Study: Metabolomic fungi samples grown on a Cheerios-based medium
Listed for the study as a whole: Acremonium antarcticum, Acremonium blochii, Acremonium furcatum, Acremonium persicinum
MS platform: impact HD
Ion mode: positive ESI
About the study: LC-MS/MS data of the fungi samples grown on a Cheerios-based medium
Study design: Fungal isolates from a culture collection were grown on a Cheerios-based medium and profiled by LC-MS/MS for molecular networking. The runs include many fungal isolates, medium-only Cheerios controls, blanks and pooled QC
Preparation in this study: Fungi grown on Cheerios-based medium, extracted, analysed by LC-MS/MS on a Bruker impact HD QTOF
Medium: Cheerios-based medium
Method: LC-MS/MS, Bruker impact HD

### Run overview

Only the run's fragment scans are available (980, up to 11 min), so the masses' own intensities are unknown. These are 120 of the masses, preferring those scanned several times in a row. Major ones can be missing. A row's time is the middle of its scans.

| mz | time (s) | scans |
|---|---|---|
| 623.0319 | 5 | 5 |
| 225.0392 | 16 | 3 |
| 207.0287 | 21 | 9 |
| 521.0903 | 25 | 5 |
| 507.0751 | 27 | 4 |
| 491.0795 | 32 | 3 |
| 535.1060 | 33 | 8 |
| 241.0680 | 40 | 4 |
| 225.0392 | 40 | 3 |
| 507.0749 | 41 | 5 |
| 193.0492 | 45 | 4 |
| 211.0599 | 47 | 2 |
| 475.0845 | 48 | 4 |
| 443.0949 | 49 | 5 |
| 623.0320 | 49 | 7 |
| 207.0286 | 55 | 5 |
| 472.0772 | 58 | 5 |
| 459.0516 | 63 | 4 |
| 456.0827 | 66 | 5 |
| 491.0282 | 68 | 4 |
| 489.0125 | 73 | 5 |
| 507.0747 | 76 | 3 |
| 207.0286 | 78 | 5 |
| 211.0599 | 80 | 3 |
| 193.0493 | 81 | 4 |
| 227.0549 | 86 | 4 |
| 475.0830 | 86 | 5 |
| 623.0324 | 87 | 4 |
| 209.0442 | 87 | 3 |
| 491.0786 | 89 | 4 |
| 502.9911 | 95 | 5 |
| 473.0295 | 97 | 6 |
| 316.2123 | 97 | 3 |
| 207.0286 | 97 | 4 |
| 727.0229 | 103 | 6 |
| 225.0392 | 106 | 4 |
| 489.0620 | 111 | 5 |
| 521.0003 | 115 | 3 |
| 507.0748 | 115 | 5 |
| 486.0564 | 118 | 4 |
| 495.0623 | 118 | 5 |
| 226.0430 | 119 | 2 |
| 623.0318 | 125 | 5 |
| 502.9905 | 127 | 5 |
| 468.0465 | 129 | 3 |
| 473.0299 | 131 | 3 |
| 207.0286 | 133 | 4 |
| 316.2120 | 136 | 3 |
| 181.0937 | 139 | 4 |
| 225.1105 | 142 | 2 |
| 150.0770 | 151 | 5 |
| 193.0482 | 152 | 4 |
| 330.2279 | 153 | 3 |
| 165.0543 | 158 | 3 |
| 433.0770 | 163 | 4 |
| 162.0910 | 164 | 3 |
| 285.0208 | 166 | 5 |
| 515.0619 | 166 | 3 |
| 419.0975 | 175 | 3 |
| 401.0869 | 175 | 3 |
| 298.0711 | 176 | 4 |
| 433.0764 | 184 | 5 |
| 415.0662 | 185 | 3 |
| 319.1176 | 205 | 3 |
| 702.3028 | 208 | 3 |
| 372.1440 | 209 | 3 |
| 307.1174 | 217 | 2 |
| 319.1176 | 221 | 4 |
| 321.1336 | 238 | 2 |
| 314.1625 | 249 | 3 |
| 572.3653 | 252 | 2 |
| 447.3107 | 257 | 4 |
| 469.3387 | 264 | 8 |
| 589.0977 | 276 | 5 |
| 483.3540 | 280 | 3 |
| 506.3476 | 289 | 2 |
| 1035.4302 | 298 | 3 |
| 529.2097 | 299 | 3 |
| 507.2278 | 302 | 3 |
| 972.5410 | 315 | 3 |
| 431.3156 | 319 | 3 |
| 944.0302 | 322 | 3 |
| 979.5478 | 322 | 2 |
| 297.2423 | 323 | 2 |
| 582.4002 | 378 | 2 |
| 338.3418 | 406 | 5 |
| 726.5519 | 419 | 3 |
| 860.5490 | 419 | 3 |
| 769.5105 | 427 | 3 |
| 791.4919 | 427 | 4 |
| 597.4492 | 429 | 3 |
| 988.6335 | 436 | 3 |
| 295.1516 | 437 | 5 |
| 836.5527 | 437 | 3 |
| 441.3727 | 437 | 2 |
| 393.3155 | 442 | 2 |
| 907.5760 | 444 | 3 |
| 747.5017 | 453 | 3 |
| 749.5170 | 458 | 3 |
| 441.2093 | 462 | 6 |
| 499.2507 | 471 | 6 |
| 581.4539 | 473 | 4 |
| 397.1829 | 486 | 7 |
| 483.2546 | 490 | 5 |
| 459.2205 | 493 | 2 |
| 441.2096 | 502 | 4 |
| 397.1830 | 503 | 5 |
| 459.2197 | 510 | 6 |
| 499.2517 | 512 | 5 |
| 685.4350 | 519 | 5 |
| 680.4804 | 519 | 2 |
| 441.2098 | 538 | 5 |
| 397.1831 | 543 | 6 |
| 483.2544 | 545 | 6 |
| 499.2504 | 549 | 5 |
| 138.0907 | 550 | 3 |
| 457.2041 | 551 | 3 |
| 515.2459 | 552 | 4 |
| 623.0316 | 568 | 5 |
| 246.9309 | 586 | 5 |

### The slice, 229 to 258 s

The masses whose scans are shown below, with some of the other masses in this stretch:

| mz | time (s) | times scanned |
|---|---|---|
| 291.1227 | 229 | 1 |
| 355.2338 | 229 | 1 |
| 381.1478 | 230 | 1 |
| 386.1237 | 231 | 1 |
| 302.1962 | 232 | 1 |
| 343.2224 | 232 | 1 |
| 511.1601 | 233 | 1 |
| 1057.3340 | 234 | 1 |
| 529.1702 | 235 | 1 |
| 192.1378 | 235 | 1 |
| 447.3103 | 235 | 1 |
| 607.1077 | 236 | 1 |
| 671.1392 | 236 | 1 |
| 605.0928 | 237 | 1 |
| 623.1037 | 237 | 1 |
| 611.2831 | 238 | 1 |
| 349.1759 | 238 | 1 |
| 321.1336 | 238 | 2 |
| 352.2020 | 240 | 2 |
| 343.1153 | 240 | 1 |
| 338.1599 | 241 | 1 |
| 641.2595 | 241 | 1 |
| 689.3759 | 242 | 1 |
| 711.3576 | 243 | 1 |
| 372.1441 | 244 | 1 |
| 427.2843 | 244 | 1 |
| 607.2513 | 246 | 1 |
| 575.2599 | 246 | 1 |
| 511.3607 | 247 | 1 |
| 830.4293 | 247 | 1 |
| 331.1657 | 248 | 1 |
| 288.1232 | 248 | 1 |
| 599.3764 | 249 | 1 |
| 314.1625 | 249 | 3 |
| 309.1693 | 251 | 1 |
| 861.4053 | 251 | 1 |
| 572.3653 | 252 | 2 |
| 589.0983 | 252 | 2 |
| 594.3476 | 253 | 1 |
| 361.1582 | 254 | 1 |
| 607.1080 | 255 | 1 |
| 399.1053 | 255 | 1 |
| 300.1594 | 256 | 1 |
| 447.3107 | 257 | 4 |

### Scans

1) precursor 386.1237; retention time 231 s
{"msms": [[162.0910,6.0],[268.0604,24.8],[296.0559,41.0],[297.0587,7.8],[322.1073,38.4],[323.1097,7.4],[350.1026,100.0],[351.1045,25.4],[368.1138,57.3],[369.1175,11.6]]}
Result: The ion is C20H20NO7+.

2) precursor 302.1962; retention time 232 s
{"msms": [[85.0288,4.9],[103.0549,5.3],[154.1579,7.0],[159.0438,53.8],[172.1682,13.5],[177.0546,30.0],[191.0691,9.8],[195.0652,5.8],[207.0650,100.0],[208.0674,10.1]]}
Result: Best ion formula, uncertain: C15H28NO5+. Much of the strong signal is not assigned to this ion.

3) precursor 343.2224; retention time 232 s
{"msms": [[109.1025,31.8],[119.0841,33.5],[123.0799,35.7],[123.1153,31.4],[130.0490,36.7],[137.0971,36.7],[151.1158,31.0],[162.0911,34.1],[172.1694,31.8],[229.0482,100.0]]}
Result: Low-mass fragments fit 172.1694 C10H22NO+, 130.0490 C5H8NO3+, 123.0799 C8H11O+. No confident formula. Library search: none.

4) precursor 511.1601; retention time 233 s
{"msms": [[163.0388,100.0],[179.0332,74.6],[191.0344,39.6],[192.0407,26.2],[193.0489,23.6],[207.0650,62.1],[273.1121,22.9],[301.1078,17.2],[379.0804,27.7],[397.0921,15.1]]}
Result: Best ion formula, uncertain: C27H27O10+. (p = 0.53).
Fragment ions: 379.0804 = C21H15O7+ (loss of C6H12O3); 273.1121 = C16H17O4+; 207.0650 = C11H11O4+; 193.0489 = C10H9O4+; 192.0407 = C10H8O4+•; 179.0332 = C9H7O4+; 163.0388 = C9H7O3+
Candidates for C27H28O11 [M+H-H2O]+, with the chance of each: COc1c(C)c2c(c(O)c1CC=C(C)CCC(=O)OC1c3cc(O)cc(O)c3C(=O)OC1(C)O)C(=O)OC2, p=0.21; other, p=0.79

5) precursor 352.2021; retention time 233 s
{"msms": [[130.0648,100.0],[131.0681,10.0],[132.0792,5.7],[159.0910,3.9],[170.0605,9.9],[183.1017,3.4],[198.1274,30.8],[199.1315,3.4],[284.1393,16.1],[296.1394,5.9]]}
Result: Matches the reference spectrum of Deoxybrevianamide E. Formula C21H25N3O2, ion [M+H]+, structure C1CCN2C(=O)C(Cc3c(C(C)(C)C=C)[nH]c4ccccc34)NC(=O)C12.
Fragment ions: 296.1394 = C17H18N3O2+ (loss of C4H8); 284.1393 = C16H18N3O2+ from *c1[nH]c2ccccc2c1CC1NC(=O)C2CCCN2C1=O; 198.1274 = C14H16N+ from *Cc1c(C(C)(C)C=C)[nH]c2ccccc12; 170.0605 = C11H8NO+ (loss of C10H18N2O); 159.0910 = C10H11N2+ tryptophan immonium; 130.0648 = C9H8N+ indolylmethyl (quinolinium)

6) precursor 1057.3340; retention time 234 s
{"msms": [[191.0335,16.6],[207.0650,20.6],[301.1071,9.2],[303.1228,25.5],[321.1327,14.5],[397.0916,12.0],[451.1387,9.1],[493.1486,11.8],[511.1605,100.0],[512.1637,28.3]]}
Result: Best ion formula, uncertain: C54H57O22+.

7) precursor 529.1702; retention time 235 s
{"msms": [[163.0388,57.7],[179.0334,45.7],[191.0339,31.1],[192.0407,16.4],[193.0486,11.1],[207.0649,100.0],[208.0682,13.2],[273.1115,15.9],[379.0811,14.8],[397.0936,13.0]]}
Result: Tentatively COc1c(C)c2c(c(O)c1CC=C(C)CCC(=O)OC1c3cc(O)cc(O)c3C(=O)OC1(C)O)C(=O)OC2 (C27H28O11, [M+H]+). (p = 0.67).
Fragment ions: 379.0811 = C21H15O7+ (loss of C6H14O4); 273.1115 = C16H17O4+; 207.0649 = C11H11O4+; 193.0486 = C10H9O4+; 192.0407 = C10H8O4+•; 191.0339 = C10H7O4+; 179.0334 = C9H7O4+; 163.0388 = C9H7O3+
Candidates for C27H28O11 [M+H]+, with the chance of each: COc1c(C)c2c(c(O)c1CC=C(C)CCC(=O)OC1c3cc(O)cc(O)c3C(=O)OC1(C)O)C(=O)OC2, p=0.67; other, p=0.33

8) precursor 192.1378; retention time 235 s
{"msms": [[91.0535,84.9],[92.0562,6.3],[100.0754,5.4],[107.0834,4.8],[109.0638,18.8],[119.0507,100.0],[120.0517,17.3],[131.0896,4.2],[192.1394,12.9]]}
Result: Low-mass fragments fit 100.0754 C5H10NO+, 91.0535 C7H7+. Commonly read as 91.0535 (benzyl or tropylium), though other structures fit. No confident formula. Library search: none.

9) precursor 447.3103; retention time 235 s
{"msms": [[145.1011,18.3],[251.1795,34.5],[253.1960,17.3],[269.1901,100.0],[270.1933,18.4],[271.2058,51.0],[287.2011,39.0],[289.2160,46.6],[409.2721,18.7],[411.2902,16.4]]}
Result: Likely formula C27H42O5 ([M+H]+, ion C27H43O5+). (p = 0.74). Likely class: Steroids and steroid derivatives.
Fragment ions: 289.2160 = C19H29O2+ (loss of C8H14O3); 271.2058 = C19H27O+ (loss of C8H16O4); 269.1901 = C19H25O+ (loss of C8H18O4); 145.1011 = C11H13+

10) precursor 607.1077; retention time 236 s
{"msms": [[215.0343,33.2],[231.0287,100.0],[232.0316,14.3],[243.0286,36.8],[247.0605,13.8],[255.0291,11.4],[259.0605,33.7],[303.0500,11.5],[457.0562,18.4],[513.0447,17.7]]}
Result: Tentatively Xanthoepocin 130120, COC12OC1(C13OC1(OC)C(=O)c1cc4cc(C)oc(=O)c4c(O)c1C3O)C(O)c1c(cc3cc(C)oc(=O)c3c1O)C2=O (C30H22O14, [M+H]+). (p = 0.55).
Fragment ions: 303.0500 = C15H11O7+; 243.0286 = C13H7O5+; 231.0287 = C12H7O5+; 215.0343 = C12H7O4+
Candidates for C30H22O14 [M+H]+, with the chance of each: Xanthoepocin 130120, COC12OC1(C13OC1(OC)C(=O)c1cc4cc(C)oc(=O)c4c(O)c1C3O)C(O)c1c(cc3cc(C)oc(=O)c3c1O)C2=O, p=0.55; Diaporine, COC12OC1(C13OC1(OC)C(=O)c1cc4oc(C)cc(=O)c4c(O)c1C3O)C(O)c1c(cc3oc(C)cc(=O)c3c1O)C2=O, p=0.28; other, p=0.17

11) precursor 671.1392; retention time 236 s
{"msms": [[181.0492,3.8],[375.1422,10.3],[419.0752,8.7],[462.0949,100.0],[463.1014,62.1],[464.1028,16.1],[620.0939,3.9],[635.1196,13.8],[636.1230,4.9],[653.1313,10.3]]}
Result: No confident formula. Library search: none.

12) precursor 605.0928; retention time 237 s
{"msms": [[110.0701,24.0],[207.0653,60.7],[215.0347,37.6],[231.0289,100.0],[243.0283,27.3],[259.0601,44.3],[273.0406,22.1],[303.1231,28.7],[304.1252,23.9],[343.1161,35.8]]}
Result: The ion is C30H21O14+.

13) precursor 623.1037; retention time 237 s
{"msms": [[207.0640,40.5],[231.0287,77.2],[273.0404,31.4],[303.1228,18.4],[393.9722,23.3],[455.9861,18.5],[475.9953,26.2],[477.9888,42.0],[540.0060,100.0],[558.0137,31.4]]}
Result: Best ion formula, uncertain: C30H23O15+. Another ion of the same compound would help confirm this.

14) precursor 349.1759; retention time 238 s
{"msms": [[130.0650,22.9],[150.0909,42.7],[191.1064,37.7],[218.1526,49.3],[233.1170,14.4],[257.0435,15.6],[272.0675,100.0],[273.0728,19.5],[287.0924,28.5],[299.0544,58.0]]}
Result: Best ion formula, uncertain: C18H25N2O5+. Much of the strong signal is not assigned to this ion.

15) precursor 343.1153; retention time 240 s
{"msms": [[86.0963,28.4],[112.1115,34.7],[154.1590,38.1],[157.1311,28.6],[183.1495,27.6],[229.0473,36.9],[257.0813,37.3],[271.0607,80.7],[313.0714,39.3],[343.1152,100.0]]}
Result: Low-mass fragments fit 112.1115 C7H14N+, 86.0963 C5H12N+. Commonly read as 86.0963 (leucine or isoleucine immonium), though other structures fit. No confident formula. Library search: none.

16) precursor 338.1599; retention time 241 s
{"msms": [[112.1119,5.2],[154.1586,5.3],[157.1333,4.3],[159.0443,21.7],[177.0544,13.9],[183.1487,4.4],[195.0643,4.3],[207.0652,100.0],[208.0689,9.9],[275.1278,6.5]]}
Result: Tentatively mycophenolic acid, COc1c(C)c2c(c(O)c1CC=C(C)CCC(=O)O)C(=O)OC2 (C17H20O6, [M+NH4]+). (p = 0.55). Likely class: Isocoumarans.
Fragment ions: 275.1278 = C16H19O4+ (loss of CH5NO2); 207.0652 = C11H11O4+ (loss of C6H13NO2); 195.0643 = C10H11O4+ (loss of C7H13NO2); 177.0544 = C10H9O3+ (loss of C7H15NO3); 159.0443 = C10H7O2+ (loss of C7H17NO4); 154.1586 = C10H20N+ (loss of C7H4O6)
Candidates for C17H20O6 [M+NH4]+, with the chance of each: mycophenolic acid, COc1c(C)c2c(c(O)c1CC=C(C)CCC(=O)O)C(=O)OC2, p=0.55; COc1c(C)c2c(c(O)c1CCC1(C)CCC(=O)O1)C(=O)OC2, p=0.11; COc1c(CC=C(C)CCC(=O)O)cc2c(c1C)C(O)OC2=O, p=0.08; COc1c(C)c2c(c3c1CCC(C)(CCC(=O)O)O3)C(=O)OC2, p=0.08; COc1c(C)c2c(c(O)c1CC=C(C)CCC(=O)O)C(=O)CO2, p=0.06; other, p=0.12

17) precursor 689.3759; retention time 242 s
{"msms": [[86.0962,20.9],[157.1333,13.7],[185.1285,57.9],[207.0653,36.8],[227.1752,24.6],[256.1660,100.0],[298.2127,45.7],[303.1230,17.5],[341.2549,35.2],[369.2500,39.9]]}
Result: Low-mass fragments fit 157.1333 C8H17N2O+, 86.0962 C5H12N+. Commonly read as 86.0962 (leucine or isoleucine immonium), though other structures fit. No confident formula. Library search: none.

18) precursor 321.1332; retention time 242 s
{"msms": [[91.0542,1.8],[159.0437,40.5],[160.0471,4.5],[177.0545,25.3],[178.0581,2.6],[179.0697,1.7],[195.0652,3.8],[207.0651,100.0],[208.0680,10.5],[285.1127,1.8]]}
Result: Appears at about the same time as scan 16, and together they fit one molecule, C17H20O6, as [M+NH4]+ there and [M+H]+ here. Putatively mycophenolic acid (C17H20O6, [M+H]+): COc1c(C)c2c(c(O)c1CC=C(C)CCC(=O)O)C(=O)OC2. (Isocoumarans).
Fragment ions: 207.0651 = C11H11O4+ from *Cc1c(O)c2c(c(C)c1OC)COC2=O; 195.0652 = C10H11O4+ from *c1c(O)c2c(c(C)c1OC)COC2=O; 179.0697 = C10H11O3+ (loss of C7H10O3); 177.0545 = C10H9O3+ (loss of C7H12O3); 159.0437 = C10H7O2+ (loss of C7H14O4)

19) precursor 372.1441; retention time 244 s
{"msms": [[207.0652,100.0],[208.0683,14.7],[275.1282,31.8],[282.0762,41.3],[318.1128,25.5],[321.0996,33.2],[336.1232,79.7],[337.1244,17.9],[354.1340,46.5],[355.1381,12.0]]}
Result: Likely formula C20H21NO6 ([M+H]+, ion C20H22NO6+). (p = 0.85).
Fragment ions: 336.1232 = C20H18NO4+ (loss of 2 H2O); 321.0996 = C19H15NO4+•; 282.0762 = C16H12NO4+ (loss of C4H10O2); 207.0652 = C11H11O4+ (loss of C9H11NO2)

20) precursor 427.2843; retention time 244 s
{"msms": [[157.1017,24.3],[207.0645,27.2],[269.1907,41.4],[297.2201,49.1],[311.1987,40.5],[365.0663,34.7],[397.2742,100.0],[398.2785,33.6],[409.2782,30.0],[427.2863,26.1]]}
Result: The ion is C27H39O4+.

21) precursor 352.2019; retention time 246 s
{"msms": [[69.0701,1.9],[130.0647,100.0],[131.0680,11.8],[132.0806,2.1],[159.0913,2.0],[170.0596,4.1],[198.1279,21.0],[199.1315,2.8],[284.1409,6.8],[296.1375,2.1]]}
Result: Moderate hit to Deoxybrevianamide E, C=CC(C)(C)c1[nH]c2ccccc2c1CC1NC(=O)C2CCCN2C1=O; C21H25N3O2 as [M+H]+. The formula is firmer than the structure. The spectrum does not separate it from Tryprostatin B (CC(C)=CCc1[nH]c2ccccc2c1CC1NC(=O)C2CCCN2C1=O).
Fragment ions: 198.1279 = C14H16N+ (loss of C7H10N2O2); 170.0596 = C11H8NO+ (loss of C10H18N2O); 159.0913 = C10H11N2+ (loss of C11H15NO2); 132.0806 = C9H10N+; 130.0647 = C9H8N+; 69.0701 = C5H9+

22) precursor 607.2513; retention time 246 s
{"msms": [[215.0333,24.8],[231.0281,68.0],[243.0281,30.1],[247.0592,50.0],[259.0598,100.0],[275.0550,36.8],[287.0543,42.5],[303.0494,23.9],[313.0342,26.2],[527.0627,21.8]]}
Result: Best ion formula, uncertain: C32H40NaO10+. Another ion of the same compound would help confirm this. (p = 0.71).
Fragment ions: 313.0342 = C16H9O7+; 303.0494 = C15H11O7+; 287.0543 = C15H11O6+; 275.0550 = C14H11O6+; 259.0598 = C14H11O5+; 247.0592 = C13H11O5+; 243.0281 = C13H7O5+; 231.0281 = C12H7O5+; 215.0333 = C12H7O4+

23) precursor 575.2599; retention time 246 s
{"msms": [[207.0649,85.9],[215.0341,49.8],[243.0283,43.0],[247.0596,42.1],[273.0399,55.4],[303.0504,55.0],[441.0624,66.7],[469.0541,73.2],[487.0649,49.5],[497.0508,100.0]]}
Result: No confident formula. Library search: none.

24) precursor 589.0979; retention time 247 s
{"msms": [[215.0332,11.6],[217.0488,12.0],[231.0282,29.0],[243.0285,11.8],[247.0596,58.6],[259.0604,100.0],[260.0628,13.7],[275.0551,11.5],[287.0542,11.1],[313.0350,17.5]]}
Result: The ion is C30H21O13+. (p = 1.00). Likely class: Naphthopyrans.
Fragment ions: 287.0542 = C15H11O6+; 275.0551 = C14H11O6+; 247.0596 = C13H11O5+; 243.0285 = C13H7O5+; 231.0282 = C12H7O5+; 217.0488 = C12H9O4+; 215.0332 = C12H7O4+

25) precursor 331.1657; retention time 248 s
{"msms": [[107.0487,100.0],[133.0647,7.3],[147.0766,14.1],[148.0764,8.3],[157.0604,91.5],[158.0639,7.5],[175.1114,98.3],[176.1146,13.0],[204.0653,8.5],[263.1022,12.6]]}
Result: Tentatively Saroclazine C, CC(C)=CCOc1ccc(CC2C(=O)N(C)C(=O)C(=O)N2C)cc1 (C18H22N2O4, [M+H]+). (p = 0.68).
Fragment ions: 263.1022 = C13H15N2O4+ (loss of C5H8); 204.0653 = C11H10NO3+ (loss of C7H13NO); 175.1114 = C12H15O+ (loss of C6H8N2O3); 157.0604 = C6H9N2O3+ (loss of C12H14O); 147.0766 = C5H11N2O3+ (loss of C13H12O); 133.0647 = C9H9O+ (loss of C9H14N2O3); 107.0487 = C7H7O+
Candidates for C18H22N2O4 [M+H]+, with the chance of each: Saroclazine C, CC(C)=CCOc1ccc(CC2C(=O)N(C)C(=O)C(=O)N2C)cc1, p=0.68; other, p=0.32

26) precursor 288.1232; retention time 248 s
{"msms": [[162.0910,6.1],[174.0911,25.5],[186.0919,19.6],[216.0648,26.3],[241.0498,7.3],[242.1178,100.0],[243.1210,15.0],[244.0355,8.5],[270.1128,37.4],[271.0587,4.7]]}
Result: The ion is C16H18NO4+. (p = 0.98).
Fragment ions: 242.1178 = C15H16NO2+ (loss of CH2O2); 216.0648 = C12H10NO3+ (loss of C4H8O); 174.0911 = C11H12NO+ (loss of C5H6O3); 162.0910 = C10H12NO+ (loss of C6H6O3)

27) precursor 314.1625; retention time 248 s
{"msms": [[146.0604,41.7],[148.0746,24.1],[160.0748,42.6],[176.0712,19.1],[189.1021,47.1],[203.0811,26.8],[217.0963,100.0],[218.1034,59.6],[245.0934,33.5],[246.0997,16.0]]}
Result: No confident formula. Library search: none.

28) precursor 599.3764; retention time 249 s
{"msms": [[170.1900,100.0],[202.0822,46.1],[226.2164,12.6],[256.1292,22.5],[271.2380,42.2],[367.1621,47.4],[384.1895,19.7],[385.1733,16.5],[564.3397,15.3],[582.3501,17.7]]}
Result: Low-mass fragments fit 170.1900 C11H24N+. No confident formula. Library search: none.

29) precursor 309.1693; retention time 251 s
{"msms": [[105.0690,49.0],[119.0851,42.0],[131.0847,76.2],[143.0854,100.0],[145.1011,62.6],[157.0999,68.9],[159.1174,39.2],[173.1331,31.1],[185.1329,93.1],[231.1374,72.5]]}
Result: The ion is C17H25O5+. (p = 1.00). Likely class: Prenol lipids.
Fragment ions: 231.1374 = C15H19O2+ (loss of C2H6O3); 185.1329 = C14H17+ (loss of C3H8O5); 157.0999 = C12H13+ (loss of C5H12O5); 145.1011 = C11H13+ (loss of C6H12O5); 143.0854 = C11H11+ (loss of C6H14O5); 131.0847 = C10H11+ (loss of C7H14O5); 119.0851 = C9H11+ (loss of C8H14O5); 105.0690 = C8H9+

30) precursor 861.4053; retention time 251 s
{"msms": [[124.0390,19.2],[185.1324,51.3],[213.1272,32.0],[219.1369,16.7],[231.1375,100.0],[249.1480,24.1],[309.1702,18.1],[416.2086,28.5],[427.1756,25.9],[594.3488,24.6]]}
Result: Low-mass fragments fit 124.0390 C6H6NO2+. No confident formula. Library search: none.

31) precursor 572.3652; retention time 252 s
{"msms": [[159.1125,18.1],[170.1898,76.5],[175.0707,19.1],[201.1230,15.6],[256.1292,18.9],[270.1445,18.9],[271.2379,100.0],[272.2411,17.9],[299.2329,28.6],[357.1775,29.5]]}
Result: Likely formula C27H49N5O8 ([M+H]+, ion C27H50N5O8+). (p = 0.97).
Fragment ions: 357.1775 = C17H27NO7+•; 299.2329 = C16H31N2O3+; 271.2379 = C15H31N2O2+; 270.1445 = C12H20N3O4+; 256.1292 = C11H18N3O4+; 201.1230 = C9H17N2O3+; 175.0707 = C6H11N2O4+; 170.1898 = C11H24N+; 159.1125 = C7H15N2O2+

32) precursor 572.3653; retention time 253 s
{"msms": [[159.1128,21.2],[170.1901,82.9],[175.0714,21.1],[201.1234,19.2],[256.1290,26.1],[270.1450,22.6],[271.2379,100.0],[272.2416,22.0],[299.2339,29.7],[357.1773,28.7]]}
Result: Likely formula C27H49N5O8 ([M+H]+, ion C27H50N5O8+). (p = 0.97).
Fragment ions: 357.1773 = C17H27NO7+•; 299.2339 = C19H29N3+•; 271.2379 = C15H31N2O2+; 256.1290 = C11H18N3O4+; 201.1234 = C9H17N2O3+; 175.0714 = C6H11N2O4+; 170.1901 = C11H24N+; 159.1128 = C7H15N2O2+

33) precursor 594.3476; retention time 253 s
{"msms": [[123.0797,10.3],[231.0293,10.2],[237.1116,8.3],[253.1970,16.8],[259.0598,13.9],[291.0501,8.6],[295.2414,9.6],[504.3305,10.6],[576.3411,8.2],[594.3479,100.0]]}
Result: Appears at about the same time as scan 31, and together they fit one molecule, C27H49N5O8, as [M+H]+ there and [M+Na]+ here. The ion is then C27H49N5NaO8+.
Fragment ions: 594.3479 = C27H49N5NaO8+ precursor; 504.3305 = C27H44N4O5+•; 295.2414 = C22H31+; 237.1116 = C13H17O4+; 123.0797 = C8H11O+

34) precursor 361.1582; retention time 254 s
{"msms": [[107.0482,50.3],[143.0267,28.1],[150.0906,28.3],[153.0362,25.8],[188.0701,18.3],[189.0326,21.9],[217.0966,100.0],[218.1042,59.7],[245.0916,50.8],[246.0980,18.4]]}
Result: Formula C19H24N2O3S, ion [M+H]+. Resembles Fusaperazine E (CSC1C(=O)N(C)C(=Cc2ccc(OCC=C(C)C)cc2)C(=O)N1C) but not peak for peak; possibly an isomer.
Fragment ions: 245.0916 = C13H13N2O3+ (loss of C6H12S); 218.1042 = C12H14N2O2+•; 217.0966 = C12H13N2O2+ (loss of C7H12OS); 188.0701 = C11H10NO2+ (loss of C8H15NOS); 153.0362 = C8H9OS+; 107.0482 = C7H7O+

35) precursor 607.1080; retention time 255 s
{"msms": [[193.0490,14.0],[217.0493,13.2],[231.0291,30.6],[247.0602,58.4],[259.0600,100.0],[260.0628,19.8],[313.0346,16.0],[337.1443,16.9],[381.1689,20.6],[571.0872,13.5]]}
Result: [M+H]+ of C30H22O14; probably Xanthoepocin 130120, COC12OC1(C13OC1(OC)C(=O)c1cc4cc(C)oc(=O)c4c(O)c1C3O)C(O)c1c(cc3cc(C)oc(=O)c3c1O)C2=O or a near isomer. (p = 0.81). Likely class: Naphthopyrans.
Fragment ions: 571.0872 = C30H19O12+ (loss of 2 H2O); 259.0600 = C14H11O5+; 247.0602 = C13H11O5+; 231.0291 = C12H7O5+; 217.0493 = C12H9O4+; 193.0490 = C10H9O4+
Candidates for C30H22O14 [M+H]+, with the chance of each: Xanthoepocin 130120, COC12OC1(C13OC1(OC)C(=O)c1cc4cc(C)oc(=O)c4c(O)c1C3O)C(O)c1c(cc3cc(C)oc(=O)c3c1O)C2=O, p=0.33; Diaporine, COC12OC1(C13OC1(OC)C(=O)c1cc4oc(C)cc(=O)c4c(O)c1C3O)C(O)c1c(cc3oc(C)cc(=O)c3c1O)C2=O, p=0.22; other, p=0.45

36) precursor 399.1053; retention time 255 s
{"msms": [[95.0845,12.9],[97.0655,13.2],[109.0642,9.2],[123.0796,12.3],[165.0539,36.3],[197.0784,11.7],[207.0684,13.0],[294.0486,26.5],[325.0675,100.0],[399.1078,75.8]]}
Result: Low-mass fragments fit 109.0642 C7H9O+. No confident formula. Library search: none.

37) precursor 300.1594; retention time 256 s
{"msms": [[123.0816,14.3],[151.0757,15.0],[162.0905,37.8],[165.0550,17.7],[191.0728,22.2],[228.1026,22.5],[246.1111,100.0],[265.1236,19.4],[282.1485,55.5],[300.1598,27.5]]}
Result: The ion is C18H22NO3+. (p = 0.95).
Fragment ions: 300.1598 = C18H22NO3+ precursor; 282.1485 = C18H20NO2+ (loss of H2O); 246.1111 = C14H16NO3+ (loss of C4H6); 165.0550 = C9H9O3+ (loss of C9H13N); 162.0905 = C10H12NO+ (loss of C8H10O2); 151.0757 = C9H11O2+ (loss of C9H11NO)

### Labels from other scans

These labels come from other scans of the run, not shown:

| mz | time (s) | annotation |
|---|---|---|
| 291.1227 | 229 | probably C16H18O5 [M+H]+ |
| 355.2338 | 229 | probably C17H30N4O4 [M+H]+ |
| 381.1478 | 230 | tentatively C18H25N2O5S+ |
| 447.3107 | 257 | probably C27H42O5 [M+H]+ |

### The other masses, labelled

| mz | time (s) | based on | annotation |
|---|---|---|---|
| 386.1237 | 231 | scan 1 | probably C20H20NO7+ |
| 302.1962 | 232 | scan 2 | tentatively C15H28NO5+ (the spectrum may be mixed) |
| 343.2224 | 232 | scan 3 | unknown |
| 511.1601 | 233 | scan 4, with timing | probably [M+H-H2O]+ of the molecule that gives 529.1702 (C27H28O11) |
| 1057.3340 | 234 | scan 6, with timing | probably [2M+H]+ of the molecule that gives 529.1702 (C27H28O11) |
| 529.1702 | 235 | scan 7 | tentatively COc1c(C)c2c(c(O)c1CC=C(C)CCC(=O)OC1c3cc(O)cc(O)c3C(=O)OC1(C)O)C(=O)OC2, C27H28O11 [M+H]+ |
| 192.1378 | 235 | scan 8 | unknown |
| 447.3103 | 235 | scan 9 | probably C27H42O5 [M+H]+ |
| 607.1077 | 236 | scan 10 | tentatively Xanthoepocin 130120, C30H22O14 [M+H]+ |
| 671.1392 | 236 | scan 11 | unknown |
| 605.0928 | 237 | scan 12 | probably C30H21O14+ |
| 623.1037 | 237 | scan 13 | tentatively C30H23O15+ |
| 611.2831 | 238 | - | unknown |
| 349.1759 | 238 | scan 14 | tentatively C18H25N2O5+ (the spectrum may be mixed) |
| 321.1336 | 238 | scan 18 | putatively mycophenolic acid, C17H20O6 [M+H]+ |
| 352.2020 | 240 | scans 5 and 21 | putatively Deoxybrevianamide E, C21H25N3O2 [M+H]+ |
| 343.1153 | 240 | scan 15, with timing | probably [M+Na]+ of the molecule that gives 321.1336 (putatively mycophenolic acid) |
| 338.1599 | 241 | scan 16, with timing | probably [M+NH4]+ of the molecule that gives 321.1336 (putatively mycophenolic acid) |
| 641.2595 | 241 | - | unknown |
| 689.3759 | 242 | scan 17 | unknown |
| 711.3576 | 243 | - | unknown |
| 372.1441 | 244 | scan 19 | probably C20H21NO6 [M+H]+ |
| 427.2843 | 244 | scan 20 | probably C27H39O4+ |
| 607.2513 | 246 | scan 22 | tentatively C32H40NaO10+ |
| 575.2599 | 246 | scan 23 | unknown |
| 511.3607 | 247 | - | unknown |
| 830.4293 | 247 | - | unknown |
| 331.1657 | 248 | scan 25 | tentatively Saroclazine C, C18H22N2O4 [M+H]+ |
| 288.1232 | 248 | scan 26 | C16H18NO4+ |
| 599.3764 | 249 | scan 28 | unknown |
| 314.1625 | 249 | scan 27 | unknown |
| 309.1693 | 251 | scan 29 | C17H25O5+ |
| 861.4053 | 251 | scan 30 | unknown |
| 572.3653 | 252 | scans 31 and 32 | probably C27H49N5O8 [M+H]+ |
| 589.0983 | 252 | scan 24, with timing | probably [M+H-H2O]+ of the molecule that gives 607.1080 (likely Xanthoepocin 130120 or an isomer) |
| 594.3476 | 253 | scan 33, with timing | probably [M+Na]+ of the molecule that gives 572.3653 (C27H49N5O8) |
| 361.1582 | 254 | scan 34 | tentatively Fusaperazine E or an isomer, C19H24N2O3S [M+H]+ |
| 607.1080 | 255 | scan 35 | likely Xanthoepocin 130120 or an isomer, C30H22O14 [M+H]+ |
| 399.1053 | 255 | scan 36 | unknown |
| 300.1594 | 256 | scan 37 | C18H22NO3+ |

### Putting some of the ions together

- At 235 s, 3 masses probably come from one molecule, tentatively COc1c(C)c2c(c(O)c1CC=C(C)CCC(=O)OC1c3cc(O)cc(O)c3C(=O)OC1(C)O)C(=O)OC2 (C27H28O11): 529.1702 [M+H]+, 511.1601 [M+H-H2O]+ and 1057.3340 [2M+H]+.
- At 238 s, 3 masses probably come from one molecule, putatively mycophenolic acid (C17H20O6): 321.1336 [M+H]+, 343.1153 [M+Na]+ and 338.1599 [M+NH4]+.
- At 252 s, 2 masses probably come from one molecule, C27H49N5O8: 572.3653 [M+H]+ and 594.3476 [M+Na]+.
- At 255 s, 2 masses probably come from one molecule, likely Xanthoepocin 130120 or an isomer (C30H22O14): 607.1080 [M+H]+ and 589.0983 [M+H-H2O]+.